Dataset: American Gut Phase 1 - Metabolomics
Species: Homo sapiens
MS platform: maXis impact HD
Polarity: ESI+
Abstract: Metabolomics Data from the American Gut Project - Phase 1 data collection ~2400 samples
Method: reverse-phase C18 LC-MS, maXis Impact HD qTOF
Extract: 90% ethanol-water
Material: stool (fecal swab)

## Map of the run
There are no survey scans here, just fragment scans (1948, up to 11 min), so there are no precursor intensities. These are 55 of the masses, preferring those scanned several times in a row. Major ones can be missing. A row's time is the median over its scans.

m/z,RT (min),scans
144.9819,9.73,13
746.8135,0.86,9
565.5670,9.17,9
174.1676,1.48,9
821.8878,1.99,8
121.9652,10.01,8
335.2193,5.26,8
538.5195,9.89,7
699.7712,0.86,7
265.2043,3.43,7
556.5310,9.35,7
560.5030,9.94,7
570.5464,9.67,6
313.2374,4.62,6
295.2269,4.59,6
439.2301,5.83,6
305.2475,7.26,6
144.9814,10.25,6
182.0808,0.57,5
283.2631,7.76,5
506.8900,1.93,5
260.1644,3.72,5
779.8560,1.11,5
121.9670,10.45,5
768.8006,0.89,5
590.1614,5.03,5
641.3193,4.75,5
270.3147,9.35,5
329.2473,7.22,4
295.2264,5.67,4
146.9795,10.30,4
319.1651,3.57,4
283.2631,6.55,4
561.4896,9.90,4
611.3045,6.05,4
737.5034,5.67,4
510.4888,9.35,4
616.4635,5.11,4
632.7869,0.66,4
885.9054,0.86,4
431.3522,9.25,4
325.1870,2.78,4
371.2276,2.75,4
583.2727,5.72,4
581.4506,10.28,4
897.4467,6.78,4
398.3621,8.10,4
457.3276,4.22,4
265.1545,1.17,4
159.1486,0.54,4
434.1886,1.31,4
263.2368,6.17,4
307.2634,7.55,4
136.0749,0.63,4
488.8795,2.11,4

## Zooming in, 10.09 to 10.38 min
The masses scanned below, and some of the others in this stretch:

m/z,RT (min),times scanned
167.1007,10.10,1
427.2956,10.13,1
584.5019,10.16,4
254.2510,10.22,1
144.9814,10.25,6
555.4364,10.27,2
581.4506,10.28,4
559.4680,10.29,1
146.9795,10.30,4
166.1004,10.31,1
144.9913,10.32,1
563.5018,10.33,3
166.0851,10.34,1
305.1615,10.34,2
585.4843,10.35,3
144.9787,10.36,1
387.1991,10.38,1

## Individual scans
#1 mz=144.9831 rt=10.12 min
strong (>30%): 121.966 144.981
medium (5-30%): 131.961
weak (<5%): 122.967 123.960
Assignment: Best ion formula, uncertain: C5H2N2NaS+. This scan alone may not settle the call. Some main peaks are unassigned, so the spectrum may be mixed.

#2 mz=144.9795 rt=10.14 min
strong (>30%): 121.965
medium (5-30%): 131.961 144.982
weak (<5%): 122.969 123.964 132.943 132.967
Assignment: Likely inorganic or metal-containing ion. (p = 0.80)

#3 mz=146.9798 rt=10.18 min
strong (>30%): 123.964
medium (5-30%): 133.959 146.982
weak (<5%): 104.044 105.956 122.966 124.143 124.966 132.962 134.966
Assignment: Likely inorganic or metal-containing ion. (p = 0.80)

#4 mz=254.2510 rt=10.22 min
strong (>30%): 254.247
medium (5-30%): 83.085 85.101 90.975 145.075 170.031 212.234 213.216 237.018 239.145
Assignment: Formula: undetermined. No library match.

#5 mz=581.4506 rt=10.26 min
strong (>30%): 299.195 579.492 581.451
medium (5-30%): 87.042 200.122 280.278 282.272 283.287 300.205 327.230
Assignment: Best ion formula, uncertain: C36H62NaO4+. This scan alone may not settle the call.

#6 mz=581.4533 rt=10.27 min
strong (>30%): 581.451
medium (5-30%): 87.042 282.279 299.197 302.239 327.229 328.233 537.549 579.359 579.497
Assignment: Best ion formula, uncertain: C36H62NaO4+. This scan alone may not settle the call.

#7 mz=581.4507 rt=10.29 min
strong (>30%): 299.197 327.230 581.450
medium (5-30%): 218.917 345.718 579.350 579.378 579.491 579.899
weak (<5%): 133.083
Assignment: Best ion formula, uncertain: C36H62NaO4+. This scan alone may not settle the call.

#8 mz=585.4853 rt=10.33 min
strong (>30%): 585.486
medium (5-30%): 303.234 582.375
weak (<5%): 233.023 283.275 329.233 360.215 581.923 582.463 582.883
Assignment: Best ion formula, uncertain: C38H65O4+. This scan alone may not settle the call.

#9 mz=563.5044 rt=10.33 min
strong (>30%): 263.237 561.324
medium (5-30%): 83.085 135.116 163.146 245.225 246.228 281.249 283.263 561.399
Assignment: The ion is C36H67O4+. This scan alone may not settle the call. Some main peaks are unassigned, so the spectrum may be mixed.

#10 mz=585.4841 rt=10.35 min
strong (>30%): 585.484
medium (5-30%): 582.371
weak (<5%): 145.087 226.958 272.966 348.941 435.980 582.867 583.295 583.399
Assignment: Best ion formula, uncertain: C38H65O4+. This scan alone may not settle the call.

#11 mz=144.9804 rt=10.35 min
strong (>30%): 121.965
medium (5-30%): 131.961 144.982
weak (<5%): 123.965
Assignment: Likely inorganic or metal-containing ion. (p = 0.80)

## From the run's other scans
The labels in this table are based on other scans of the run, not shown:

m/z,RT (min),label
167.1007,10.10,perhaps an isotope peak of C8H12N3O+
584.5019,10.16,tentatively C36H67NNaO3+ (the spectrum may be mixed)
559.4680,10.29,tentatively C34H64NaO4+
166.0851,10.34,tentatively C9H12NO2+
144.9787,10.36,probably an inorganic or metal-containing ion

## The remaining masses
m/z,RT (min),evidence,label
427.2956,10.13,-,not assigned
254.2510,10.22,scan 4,not assigned
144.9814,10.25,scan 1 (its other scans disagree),tentatively C5H2N2NaS+ (the spectrum may be mixed)
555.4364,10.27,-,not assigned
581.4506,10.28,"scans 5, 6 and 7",tentatively C36H62NaO4+
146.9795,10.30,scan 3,probably an inorganic or metal-containing ion
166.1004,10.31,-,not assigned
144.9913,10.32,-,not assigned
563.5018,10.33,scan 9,probably C36H67O4+ (the spectrum may be mixed)
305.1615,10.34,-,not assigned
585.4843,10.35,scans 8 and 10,tentatively C38H65O4+
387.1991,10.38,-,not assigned